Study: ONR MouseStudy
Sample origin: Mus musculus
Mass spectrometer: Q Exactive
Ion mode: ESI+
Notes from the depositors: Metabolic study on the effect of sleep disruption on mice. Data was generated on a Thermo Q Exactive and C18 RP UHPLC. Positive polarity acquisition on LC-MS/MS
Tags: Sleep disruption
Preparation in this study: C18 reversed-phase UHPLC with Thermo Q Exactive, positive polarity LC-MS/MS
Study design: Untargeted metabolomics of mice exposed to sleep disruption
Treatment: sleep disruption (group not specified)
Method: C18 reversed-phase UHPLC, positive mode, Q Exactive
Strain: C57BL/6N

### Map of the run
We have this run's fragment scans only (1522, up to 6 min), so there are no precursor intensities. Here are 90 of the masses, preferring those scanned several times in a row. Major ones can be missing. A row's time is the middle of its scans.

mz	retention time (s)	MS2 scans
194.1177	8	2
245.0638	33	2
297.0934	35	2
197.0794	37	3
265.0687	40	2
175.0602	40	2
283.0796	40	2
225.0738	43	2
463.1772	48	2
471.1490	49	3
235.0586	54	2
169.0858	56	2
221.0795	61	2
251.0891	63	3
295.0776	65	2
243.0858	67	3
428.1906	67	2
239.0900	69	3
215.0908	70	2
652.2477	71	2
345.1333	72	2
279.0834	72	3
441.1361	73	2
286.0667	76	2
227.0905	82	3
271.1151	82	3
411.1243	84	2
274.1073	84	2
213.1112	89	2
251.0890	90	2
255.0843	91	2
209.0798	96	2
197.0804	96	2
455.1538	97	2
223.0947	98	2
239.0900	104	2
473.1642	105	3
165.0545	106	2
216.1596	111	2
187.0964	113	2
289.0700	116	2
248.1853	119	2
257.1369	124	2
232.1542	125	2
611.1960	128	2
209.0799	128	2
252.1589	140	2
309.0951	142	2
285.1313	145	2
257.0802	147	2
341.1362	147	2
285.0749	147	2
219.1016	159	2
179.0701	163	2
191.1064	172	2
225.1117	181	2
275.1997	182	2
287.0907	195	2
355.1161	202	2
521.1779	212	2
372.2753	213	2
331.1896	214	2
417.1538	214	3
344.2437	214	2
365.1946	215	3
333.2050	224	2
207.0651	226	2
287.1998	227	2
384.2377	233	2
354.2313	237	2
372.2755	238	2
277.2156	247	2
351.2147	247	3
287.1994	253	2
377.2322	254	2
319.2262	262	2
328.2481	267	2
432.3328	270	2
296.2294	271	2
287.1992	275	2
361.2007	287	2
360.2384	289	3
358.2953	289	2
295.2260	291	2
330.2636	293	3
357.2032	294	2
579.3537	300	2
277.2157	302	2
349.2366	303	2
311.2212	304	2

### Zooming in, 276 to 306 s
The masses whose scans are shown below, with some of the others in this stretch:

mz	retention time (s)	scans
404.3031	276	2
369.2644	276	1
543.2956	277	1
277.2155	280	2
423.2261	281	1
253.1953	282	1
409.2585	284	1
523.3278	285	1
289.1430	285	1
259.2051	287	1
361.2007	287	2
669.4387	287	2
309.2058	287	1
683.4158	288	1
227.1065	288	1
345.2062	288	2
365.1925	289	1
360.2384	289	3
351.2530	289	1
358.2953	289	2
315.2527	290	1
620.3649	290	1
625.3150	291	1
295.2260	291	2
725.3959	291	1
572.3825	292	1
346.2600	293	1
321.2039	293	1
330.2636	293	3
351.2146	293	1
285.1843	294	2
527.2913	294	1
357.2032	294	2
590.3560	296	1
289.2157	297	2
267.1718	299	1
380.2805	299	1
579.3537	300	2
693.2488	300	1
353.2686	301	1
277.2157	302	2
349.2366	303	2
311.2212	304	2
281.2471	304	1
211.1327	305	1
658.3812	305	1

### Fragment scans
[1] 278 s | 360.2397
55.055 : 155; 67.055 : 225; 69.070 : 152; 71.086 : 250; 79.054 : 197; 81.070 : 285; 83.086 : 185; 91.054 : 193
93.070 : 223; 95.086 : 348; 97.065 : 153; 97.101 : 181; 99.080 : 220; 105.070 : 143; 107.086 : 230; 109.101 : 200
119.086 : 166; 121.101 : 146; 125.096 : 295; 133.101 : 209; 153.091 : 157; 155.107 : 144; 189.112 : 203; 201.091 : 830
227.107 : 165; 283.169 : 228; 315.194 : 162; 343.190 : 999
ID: Tentative composition C18H34NO6+. A better scan would help confirm this. Estimated probability 0.74.
Peak formulas, by exact mass:
55.055 C4H7+
67.055 C5H7+
69.070 C5H9+
71.086 C5H11+
79.054 C6H7+
81.070 C6H9+
83.086 C6H11+
91.054 C7H7+
93.070 C7H9+
95.086 C7H11+
97.065 C6H9O+
97.101 C7H13+
99.080 C6H11O+
105.070 C8H9+
107.086 C8H11+
109.101 C8H13+
119.086 C9H11+
121.101 C9H13+
125.096 C8H13O+
133.101 C10H13+
153.091 C9H13O2+
155.107 C9H15O2+
189.112 C9H17O4+

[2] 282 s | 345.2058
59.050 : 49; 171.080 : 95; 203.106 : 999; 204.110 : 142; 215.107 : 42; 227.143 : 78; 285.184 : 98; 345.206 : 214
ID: Ion C21H29O4+, likely [M+H]+ of C21H28O4; structure open. Estimated probability 0.97. Class: Prenol lipids.
Peak formulas, by exact mass:
59.050 C3H7O+
171.080 C12H11O+
203.106 C13H15O2+
215.107 C14H15O2+
227.143 C16H19O+
285.184 C19H25O2+
345.206 precursor
Structure candidates for C21H28O4 [M+H]+, most likely first:
Methyl 15-hydroxy-7-oxodehydroabietate, COC(=O)C1(C)CCCC2(C)c3ccc(C(C)(C)O)cc3C(=O)CC12 (38%)
COC(=O)C1(C)CCCC2(C)c3cc(OC)c(C(C)=O)cc3CCC12 (27%)
COC(=O)C1(C)CCCC2(C)c3cc(O)c(C(C)C)cc3C(=O)CC12 (5%)
none of these (30%)

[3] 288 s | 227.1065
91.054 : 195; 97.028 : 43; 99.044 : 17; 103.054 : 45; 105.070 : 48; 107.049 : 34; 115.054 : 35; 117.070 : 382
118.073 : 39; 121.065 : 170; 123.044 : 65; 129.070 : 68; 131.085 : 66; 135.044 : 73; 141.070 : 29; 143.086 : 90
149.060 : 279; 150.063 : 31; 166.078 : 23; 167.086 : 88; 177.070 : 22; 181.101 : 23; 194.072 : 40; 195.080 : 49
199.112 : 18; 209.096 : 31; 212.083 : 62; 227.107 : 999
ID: Tentatively Pinosylvin methyl ether, COc1cc(O)cc(C=Cc2ccccc2)c1 (C15H14O2, [M+H]+). Estimated probability 0.65. Class: Stilbenes.
Peak formulas, by exact mass:
91.054 C7H7+
97.028 C5H5O2+
99.044 C5H7O2+
103.054 C8H7+
105.070 C8H9+
107.049 C7H7O+
115.054 C9H7+
117.070 C9H9+
121.065 C8H9O+
123.044 C7H7O2+
129.070 C10H9+
131.085 C10H11+
135.044 C8H7O2+
141.070 C11H9+
143.086 C11H11+
149.060 C9H9O2+
167.086 C13H11+
177.070 C14H9+
181.101 C14H13+
194.072 C14H10O+•
195.080 C14H11O+
199.112 C14H15O+
209.096 C15H13O+
212.083 C14H12O2+•
227.107 precursor
Structure candidates for C15H14O2 [M+H]+, most likely first:
Pinosylvin methyl ether, COc1cc(O)cc(C=Cc2ccccc2)c1 (65%)
C=C1C(OC)=CC(=O)C1C=Cc1ccccc1 (4%)
5-methoxy-2-[(E)-2-phenylethenyl]phenol, COc1ccc(C=Cc2ccccc2)c(O)c1 (3%)
none of these (28%)

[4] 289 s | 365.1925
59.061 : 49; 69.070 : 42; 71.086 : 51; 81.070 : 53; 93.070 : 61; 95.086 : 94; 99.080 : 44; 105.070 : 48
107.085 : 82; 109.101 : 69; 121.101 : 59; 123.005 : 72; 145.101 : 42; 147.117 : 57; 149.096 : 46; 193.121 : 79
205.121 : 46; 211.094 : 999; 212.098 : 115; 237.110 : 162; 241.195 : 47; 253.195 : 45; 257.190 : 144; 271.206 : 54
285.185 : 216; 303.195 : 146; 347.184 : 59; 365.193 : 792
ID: Tentative composition C18H30NaO6+. A better scan would help confirm this. Estimated probability 0.67.
Peak formulas, by exact mass:
69.070 C5H9+
71.086 C5H11+
81.070 C6H9+
93.070 C7H9+
95.086 C7H11+
99.080 C6H11O+
105.070 C8H9+
107.085 C8H11+
109.101 C8H13+
121.101 C9H13+
123.005 C4H4NaO3+
145.101 C11H13+
147.117 C11H15+
149.096 C10H13O+
193.121 C12H17O2+
205.121 C11H18NaO2+
211.094 C9H16NaO4+
237.110 C11H18NaO4+
347.184 C18H28NaO5+
365.193 precursor

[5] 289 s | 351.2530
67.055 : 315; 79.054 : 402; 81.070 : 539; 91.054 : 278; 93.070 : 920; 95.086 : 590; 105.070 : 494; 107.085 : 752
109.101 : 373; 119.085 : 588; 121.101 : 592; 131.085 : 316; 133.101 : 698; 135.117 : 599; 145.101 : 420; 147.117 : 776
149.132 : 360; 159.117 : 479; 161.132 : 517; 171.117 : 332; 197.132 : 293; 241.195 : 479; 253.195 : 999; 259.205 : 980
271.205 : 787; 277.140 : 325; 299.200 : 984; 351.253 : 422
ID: Ion C21H35O4+, likely [M+H]+ of C21H34O4; structure open. Estimated probability 0.84.
Peak formulas, by exact mass:
67.055 C5H7+
79.054 C6H7+
81.070 C6H9+
91.054 C7H7+
93.070 C7H9+
95.086 C7H11+
105.070 C8H9+
107.085 C8H11+
109.101 C8H13+
119.085 C9H11+
121.101 C9H13+
131.085 C10H11+
133.101 C10H13+
135.117 C10H15+
145.101 C11H13+
147.117 C11H15+
149.132 C11H17+
159.117 C12H15+
161.132 C12H17+
171.117 C13H15+
241.195 C18H25+
253.195 C19H25+
259.205 C18H27O+
271.205 C19H27O+
299.200 C20H27O2+
351.253 precursor

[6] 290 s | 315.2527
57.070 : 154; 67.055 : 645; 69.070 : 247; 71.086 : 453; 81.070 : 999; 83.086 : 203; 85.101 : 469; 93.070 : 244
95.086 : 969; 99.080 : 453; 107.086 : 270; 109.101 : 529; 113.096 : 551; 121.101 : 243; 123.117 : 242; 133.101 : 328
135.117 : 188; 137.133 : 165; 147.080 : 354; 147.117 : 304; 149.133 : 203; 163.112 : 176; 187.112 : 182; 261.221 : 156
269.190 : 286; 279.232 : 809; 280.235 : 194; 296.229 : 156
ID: Ion C18H35O4+, likely [M+H]+ of C18H34O4; structure open. Estimated probability 0.92. Class: Fatty Acyls.
Peak formulas, by exact mass:
57.070 C4H9+
67.055 C5H7+
69.070 C5H9+
71.086 C5H11+
81.070 C6H9+
83.086 C6H11+
85.101 C6H13+
93.070 C7H9+
95.086 C7H11+
99.080 C6H11O+
107.086 C8H11+
109.101 C8H13+
113.096 C7H13O+
121.101 C9H13+
123.117 C9H15+
133.101 C10H13+
135.117 C10H15+
137.133 C10H17+
147.080 C10H11O+
147.117 C11H15+
149.133 C11H17+
163.112 C11H15O+
261.221 C18H29O+
279.232 C18H31O2+

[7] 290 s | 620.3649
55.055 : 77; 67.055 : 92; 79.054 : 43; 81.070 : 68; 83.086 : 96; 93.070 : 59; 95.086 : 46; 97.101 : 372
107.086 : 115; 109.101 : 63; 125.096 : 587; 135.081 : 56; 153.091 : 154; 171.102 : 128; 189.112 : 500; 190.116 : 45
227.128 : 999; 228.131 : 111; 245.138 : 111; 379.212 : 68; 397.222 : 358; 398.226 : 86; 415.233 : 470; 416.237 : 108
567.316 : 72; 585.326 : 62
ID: Tentative composition C30H54NO12+.
Peak formulas, by exact mass:
55.055 C4H7+
67.055 C5H7+
79.054 C6H7+
81.070 C6H9+
83.086 C6H11+
93.070 C7H9+
95.086 C7H11+
97.101 C7H13+
107.086 C8H11+
109.101 C8H13+
125.096 C8H13O+
135.081 C9H11O+
153.091 C9H13O2+
171.102 C9H15O3+
189.112 C9H17O4+
227.128 C12H19O4+
245.138 C12H21O5+
397.222 C21H33O7+
415.233 C21H35O8+
567.316 C30H47O10+
585.326 C30H49O11+

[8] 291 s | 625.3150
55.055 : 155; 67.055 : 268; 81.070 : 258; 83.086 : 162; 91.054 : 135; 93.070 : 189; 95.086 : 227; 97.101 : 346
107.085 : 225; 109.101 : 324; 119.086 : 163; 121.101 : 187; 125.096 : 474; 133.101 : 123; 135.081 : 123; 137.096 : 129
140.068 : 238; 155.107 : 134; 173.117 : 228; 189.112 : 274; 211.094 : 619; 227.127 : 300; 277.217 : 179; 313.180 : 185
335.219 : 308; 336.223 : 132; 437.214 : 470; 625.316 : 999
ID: Tentative composition C30H50NaO12+.
Peak formulas, by exact mass:
55.055 C4H7+
67.055 C5H7+
81.070 C6H9+
83.086 C6H11+
91.054 C7H7+
93.070 C7H9+
95.086 C7H11+
97.101 C7H13+
107.085 C8H11+
109.101 C8H13+
119.086 C9H11+
121.101 C9H13+
125.096 C8H13O+
133.101 C10H13+
135.081 C9H11O+
137.096 C9H13O+
155.107 C9H15O2+
173.117 C9H17O3+
189.112 C9H17O4+
211.094 C9H16NaO4+
227.127 C12H19O4+
277.217 C18H29O2+
313.180 C20H25O3+
335.219 C18H32NaO4+
437.214 C21H34NaO8+
625.316 precursor

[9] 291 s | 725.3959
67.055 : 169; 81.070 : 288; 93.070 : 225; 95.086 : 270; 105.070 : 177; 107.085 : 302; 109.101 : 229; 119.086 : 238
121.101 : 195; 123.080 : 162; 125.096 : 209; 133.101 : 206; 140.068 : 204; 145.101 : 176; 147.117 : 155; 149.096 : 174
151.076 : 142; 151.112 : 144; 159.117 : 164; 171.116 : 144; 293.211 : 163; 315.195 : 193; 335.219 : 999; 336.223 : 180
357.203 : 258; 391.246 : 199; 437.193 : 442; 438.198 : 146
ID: Small ions: 171.116 C13H15+, 159.117 C12H15+, 147.117 C11H15+, 145.101 C11H13+, 133.101 C10H13+, 125.096 C8H13O+, 121.101 C9H13+, 119.086 C9H11+, 109.101 C8H13+, 107.085 C8H11+, 105.070 C8H9+, 95.086 C7H11+, 93.070 C7H9+, 81.070 C6H9+, 67.055 C5H7+. Formula: undetermined. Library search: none.

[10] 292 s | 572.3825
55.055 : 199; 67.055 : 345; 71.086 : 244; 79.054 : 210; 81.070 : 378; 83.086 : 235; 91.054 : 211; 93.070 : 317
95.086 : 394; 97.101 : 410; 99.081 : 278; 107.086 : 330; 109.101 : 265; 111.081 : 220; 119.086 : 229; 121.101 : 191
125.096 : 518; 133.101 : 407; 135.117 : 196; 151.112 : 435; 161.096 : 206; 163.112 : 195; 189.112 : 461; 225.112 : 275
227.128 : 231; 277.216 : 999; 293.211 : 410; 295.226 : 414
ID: Small ions: 163.112 C11H15O+, 151.112 C10H15O+, 135.117 C10H15+, 133.101 C10H13+, 121.101 C9H13+, 119.086 C9H11+, 109.101 C8H13+, 107.086 C8H11+, 97.101 C7H13+, 95.086 C7H11+, 93.070 C7H9+, 91.054 C7H7+, 83.086 C6H11+, 81.070 C6H9+, 79.054 C6H7+, 71.086 C5H11+, 67.055 C5H7+, 55.055 C4H7+. Formula: undetermined. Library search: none.

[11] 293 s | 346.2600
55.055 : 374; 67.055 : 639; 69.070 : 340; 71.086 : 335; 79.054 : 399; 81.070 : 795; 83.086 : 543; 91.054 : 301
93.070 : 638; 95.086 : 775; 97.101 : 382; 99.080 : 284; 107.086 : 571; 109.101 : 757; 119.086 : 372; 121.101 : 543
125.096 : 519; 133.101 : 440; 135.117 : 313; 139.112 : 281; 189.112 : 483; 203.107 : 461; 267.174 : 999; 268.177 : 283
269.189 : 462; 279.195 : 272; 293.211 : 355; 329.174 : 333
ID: Tentative composition C18H36NO5+. A better scan would help confirm this. Estimated probability 0.66.
Peak formulas, by exact mass:
55.055 C4H7+
67.055 C5H7+
69.070 C5H9+
71.086 C5H11+
79.054 C6H7+
81.070 C6H9+
83.086 C6H11+
91.054 C7H7+
93.070 C7H9+
95.086 C7H11+
97.101 C7H13+
99.080 C6H11O+
107.086 C8H11+
109.101 C8H13+
119.086 C9H11+
121.101 C9H13+
125.096 C8H13O+
133.101 C10H13+
135.117 C10H15+
139.112 C9H15O+
189.112 C9H17O4+
279.195 C17H27O3+
293.211 C18H29O3+

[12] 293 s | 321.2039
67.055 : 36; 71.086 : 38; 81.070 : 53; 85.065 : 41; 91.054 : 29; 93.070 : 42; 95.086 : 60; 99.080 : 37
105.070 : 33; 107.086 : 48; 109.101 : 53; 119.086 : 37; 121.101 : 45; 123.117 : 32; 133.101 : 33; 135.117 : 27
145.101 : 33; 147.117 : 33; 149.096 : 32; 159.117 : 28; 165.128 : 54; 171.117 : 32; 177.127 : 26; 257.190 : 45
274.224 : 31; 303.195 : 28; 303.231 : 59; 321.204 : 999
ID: Tentative composition C19H29O4+. A better scan would help confirm this. Estimated probability 0.54.
Peak formulas, by exact mass:
67.055 C5H7+
71.086 C5H11+
81.070 C6H9+
85.065 C5H9O+
91.054 C7H7+
93.070 C7H9+
95.086 C7H11+
99.080 C6H11O+
105.070 C8H9+
107.086 C8H11+
109.101 C8H13+
119.086 C9H11+
121.101 C9H13+
123.117 C9H15+
133.101 C10H13+
135.117 C10H15+
145.101 C11H13+
147.117 C11H15+
149.096 C10H13O+
159.117 C12H15+
165.128 C11H17O+
171.117 C13H15+
177.127 C12H17O+
257.190 C18H25O+
303.195 C19H27O3+
321.204 precursor

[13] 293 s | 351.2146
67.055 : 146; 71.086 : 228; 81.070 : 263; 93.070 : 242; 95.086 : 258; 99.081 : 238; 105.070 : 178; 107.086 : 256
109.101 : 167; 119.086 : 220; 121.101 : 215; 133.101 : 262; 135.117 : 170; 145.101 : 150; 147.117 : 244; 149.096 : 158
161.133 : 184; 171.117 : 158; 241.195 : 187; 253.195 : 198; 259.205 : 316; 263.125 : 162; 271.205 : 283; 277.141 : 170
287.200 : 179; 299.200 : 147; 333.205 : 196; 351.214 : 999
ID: Tentative composition C20H31O5+. Estimated probability 0.83.
Peak formulas, by exact mass:
67.055 C5H7+
71.086 C5H11+
81.070 C6H9+
93.070 C7H9+
95.086 C7H11+
99.081 C6H11O+
105.070 C8H9+
107.086 C8H11+
109.101 C8H13+
119.086 C9H11+
121.101 C9H13+
133.101 C10H13+
135.117 C10H15+
145.101 C11H13+
147.117 C11H15+
149.096 C10H13O+
161.133 C12H17+
171.117 C13H15+
241.195 C18H25+
253.195 C19H25+
259.205 C18H27O+
271.205 C19H27O+
287.200 C19H27O2+
333.205 C20H29O4+
351.214 precursor

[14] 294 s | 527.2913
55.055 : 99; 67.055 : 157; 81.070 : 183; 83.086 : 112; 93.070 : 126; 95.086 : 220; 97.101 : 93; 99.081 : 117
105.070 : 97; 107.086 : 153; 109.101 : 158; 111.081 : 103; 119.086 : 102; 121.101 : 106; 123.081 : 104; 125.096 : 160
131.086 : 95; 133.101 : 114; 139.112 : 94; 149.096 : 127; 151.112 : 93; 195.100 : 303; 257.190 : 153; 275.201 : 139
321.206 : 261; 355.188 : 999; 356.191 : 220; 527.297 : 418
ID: Small ions: 151.112 C10H15O+, 149.096 C10H13O+, 133.101 C10H13+, 131.086 C10H11+, 125.096 C8H13O+, 121.101 C9H13+, 119.086 C9H11+, 111.081 C7H11O+, 109.101 C8H13+, 107.086 C8H11+, 105.070 C8H9+, 97.101 C7H13+, 95.086 C7H11+, 93.070 C7H9+, 83.086 C6H11+, 81.070 C6H9+, 67.055 C5H7+, 55.055 C4H7+. Formula: undetermined. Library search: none.

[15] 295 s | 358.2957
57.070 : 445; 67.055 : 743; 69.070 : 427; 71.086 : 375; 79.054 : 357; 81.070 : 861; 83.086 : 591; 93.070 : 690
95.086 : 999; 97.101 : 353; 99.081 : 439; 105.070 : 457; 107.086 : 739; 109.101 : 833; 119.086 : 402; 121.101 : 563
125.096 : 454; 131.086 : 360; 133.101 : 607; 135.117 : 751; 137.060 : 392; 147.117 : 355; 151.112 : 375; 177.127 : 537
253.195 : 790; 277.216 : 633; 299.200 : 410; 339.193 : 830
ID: Tentative composition C20H40NO4+. A better scan would help confirm this. Estimated probability 0.89.
Peak formulas, by exact mass:
57.070 C4H9+
67.055 C5H7+
69.070 C5H9+
71.086 C5H11+
79.054 C6H7+
81.070 C6H9+
83.086 C6H11+
93.070 C7H9+
95.086 C7H11+
97.101 C7H13+
99.081 C6H11O+
105.070 C8H9+
107.086 C8H11+
109.101 C8H13+
119.086 C9H11+
121.101 C9H13+
125.096 C8H13O+
131.086 C10H11+
133.101 C10H13+
135.117 C10H15+
137.060 C8H9O2+
147.117 C11H15+
151.112 C10H15O+
177.127 C12H17O+
277.216 C18H29O2+

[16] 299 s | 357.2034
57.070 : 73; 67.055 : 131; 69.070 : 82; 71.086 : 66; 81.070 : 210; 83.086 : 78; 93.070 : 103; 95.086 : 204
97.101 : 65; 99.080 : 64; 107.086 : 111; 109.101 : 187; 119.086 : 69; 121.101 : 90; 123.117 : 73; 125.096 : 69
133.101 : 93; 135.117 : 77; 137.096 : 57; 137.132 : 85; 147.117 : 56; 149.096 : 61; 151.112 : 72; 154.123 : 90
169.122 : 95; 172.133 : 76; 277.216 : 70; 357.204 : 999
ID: Ion C20H30NaO4+, likely [M+Na]+ of C20H30O4; structure open. Estimated probability 0.80.
Peak formulas, by exact mass:
57.070 C4H9+
67.055 C5H7+
69.070 C5H9+
71.086 C5H11+
81.070 C6H9+
83.086 C6H11+
93.070 C7H9+
95.086 C7H11+
97.101 C7H13+
99.080 C6H11O+
107.086 C8H11+
109.101 C8H13+
119.086 C9H11+
121.101 C9H13+
123.117 C9H15+
125.096 C8H13O+
133.101 C10H13+
135.117 C10H15+
137.096 C9H13O+
137.132 C10H17+
147.117 C11H15+
149.096 C10H13O+
151.112 C10H15O+
169.122 C10H17O2+
277.216 C18H29O2+
357.204 precursor

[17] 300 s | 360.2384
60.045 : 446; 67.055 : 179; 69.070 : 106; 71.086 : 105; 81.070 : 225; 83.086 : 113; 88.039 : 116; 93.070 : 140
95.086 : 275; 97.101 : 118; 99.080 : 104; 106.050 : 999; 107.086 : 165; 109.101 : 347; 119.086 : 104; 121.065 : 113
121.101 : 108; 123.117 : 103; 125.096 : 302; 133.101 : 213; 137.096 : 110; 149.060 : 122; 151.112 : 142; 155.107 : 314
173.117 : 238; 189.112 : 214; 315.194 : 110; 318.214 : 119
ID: Tentative composition C18H34NO6+. Estimated probability 0.56.
Peak formulas, by exact mass:
60.045 C2H6NO+
67.055 C5H7+
69.070 C5H9+
71.086 C5H11+
81.070 C6H9+
83.086 C6H11+
88.039 C3H6NO2+
93.070 C7H9+
95.086 C7H11+
97.101 C7H13+
99.080 C6H11O+
106.050 C3H8NO3+
107.086 C8H11+
109.101 C8H13+
119.086 C9H11+
121.065 C8H9O+
121.101 C9H13+
123.117 C9H15+
125.096 C8H13O+
133.101 C10H13+
137.096 C9H13O+
149.060 C9H9O2+
151.112 C10H15O+
155.107 C9H15O2+
173.117 C9H17O3+
189.112 C9H17O4+

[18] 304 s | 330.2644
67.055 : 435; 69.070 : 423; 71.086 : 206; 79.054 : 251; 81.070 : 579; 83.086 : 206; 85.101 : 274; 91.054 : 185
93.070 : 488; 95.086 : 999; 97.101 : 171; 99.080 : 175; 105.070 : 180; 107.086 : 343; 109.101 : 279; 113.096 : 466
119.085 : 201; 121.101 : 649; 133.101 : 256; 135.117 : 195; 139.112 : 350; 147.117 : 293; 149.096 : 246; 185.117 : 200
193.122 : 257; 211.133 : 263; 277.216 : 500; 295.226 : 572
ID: [M+NH4]+ of C18H32O4; a weak lead is CCCCCC1OC1CC1OC1CCCCCCCC(=O)O or something close to it. Estimated probability 0.52.
Peak formulas, by exact mass:
67.055 C5H7+
69.070 C5H9+
71.086 C5H11+
79.054 C6H7+
81.070 C6H9+
83.086 C6H11+
85.101 C6H13+
91.054 C7H7+
93.070 C7H9+
95.086 C7H11+
97.101 C7H13+
99.080 C6H11O+
105.070 C8H9+
107.086 C8H11+
109.101 C8H13+
113.096 C7H13O+
119.085 C9H11+
121.101 C9H13+
133.101 C10H13+
135.117 C10H15+
139.112 C9H15O+
147.117 C11H15+
149.096 C10H13O+
185.117 C10H17O3+
277.216 C18H29O2+
295.226 C18H31O3+
Structure candidates for C18H32O4 [M+NH4]+, most likely first:
CCCCCC1OC1CC1OC1CCCCCCCC(=O)O (41%)
none of these (59%)

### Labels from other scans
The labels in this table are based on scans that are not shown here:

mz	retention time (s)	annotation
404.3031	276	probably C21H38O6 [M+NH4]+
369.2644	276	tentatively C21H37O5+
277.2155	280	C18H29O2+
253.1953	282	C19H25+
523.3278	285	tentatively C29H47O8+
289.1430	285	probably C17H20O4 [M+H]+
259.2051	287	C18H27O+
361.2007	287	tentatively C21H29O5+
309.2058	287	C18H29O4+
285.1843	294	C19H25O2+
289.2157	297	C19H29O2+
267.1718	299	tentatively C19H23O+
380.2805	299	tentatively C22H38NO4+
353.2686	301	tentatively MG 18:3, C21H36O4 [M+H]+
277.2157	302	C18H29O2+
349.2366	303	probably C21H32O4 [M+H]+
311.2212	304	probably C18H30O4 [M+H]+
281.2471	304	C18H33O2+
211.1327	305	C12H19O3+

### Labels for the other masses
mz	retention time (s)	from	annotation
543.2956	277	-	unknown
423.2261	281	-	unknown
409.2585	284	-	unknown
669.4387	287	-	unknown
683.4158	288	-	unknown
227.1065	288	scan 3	tentatively Pinosylvin methyl ether, C15H14O2 [M+H]+
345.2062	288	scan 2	probably C21H28O4 [M+H]+
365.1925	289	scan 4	tentatively C18H30NaO6+
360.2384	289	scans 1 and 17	tentatively C18H34NO6+
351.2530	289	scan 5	probably C21H34O4 [M+H]+
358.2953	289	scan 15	tentatively C20H40NO4+
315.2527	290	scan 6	probably C18H34O4 [M+H]+
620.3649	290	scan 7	tentatively C30H54NO12+
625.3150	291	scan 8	tentatively C30H50NaO12+
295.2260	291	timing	probably [M+H-H2O]+ of the molecule that gives 330.2636 (tentatively CCCCCC1OC1CC1OC1CCCCCCCC(=O)O or an isomer)
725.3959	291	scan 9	unknown
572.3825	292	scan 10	unknown
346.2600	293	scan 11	tentatively C18H36NO5+
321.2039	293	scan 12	tentatively C19H29O4+
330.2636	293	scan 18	tentatively CCCCCC1OC1CC1OC1CCCCCCCC(=O)O or an isomer, C18H32O4 [M+NH4]+
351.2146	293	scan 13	tentatively C20H31O5+
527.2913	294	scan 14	unknown
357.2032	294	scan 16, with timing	probably C20H30O4 [M+Na]+, though it may just be [M+2Na-H]+ of the molecule that gives 330.2636 (tentatively CCCCCC1OC1CC1OC1CCCCCCCC(=O)O or an isomer)
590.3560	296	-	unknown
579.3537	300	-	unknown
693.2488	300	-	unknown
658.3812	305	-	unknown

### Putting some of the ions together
- At 293 s, 2 masses probably come from one molecule, tentatively CCCCCC1OC1CC1OC1CCCCCCCC(=O)O or an isomer (C18H32O4): 330.2636 [M+NH4]+ and 295.2260 [M+H-H2O]+.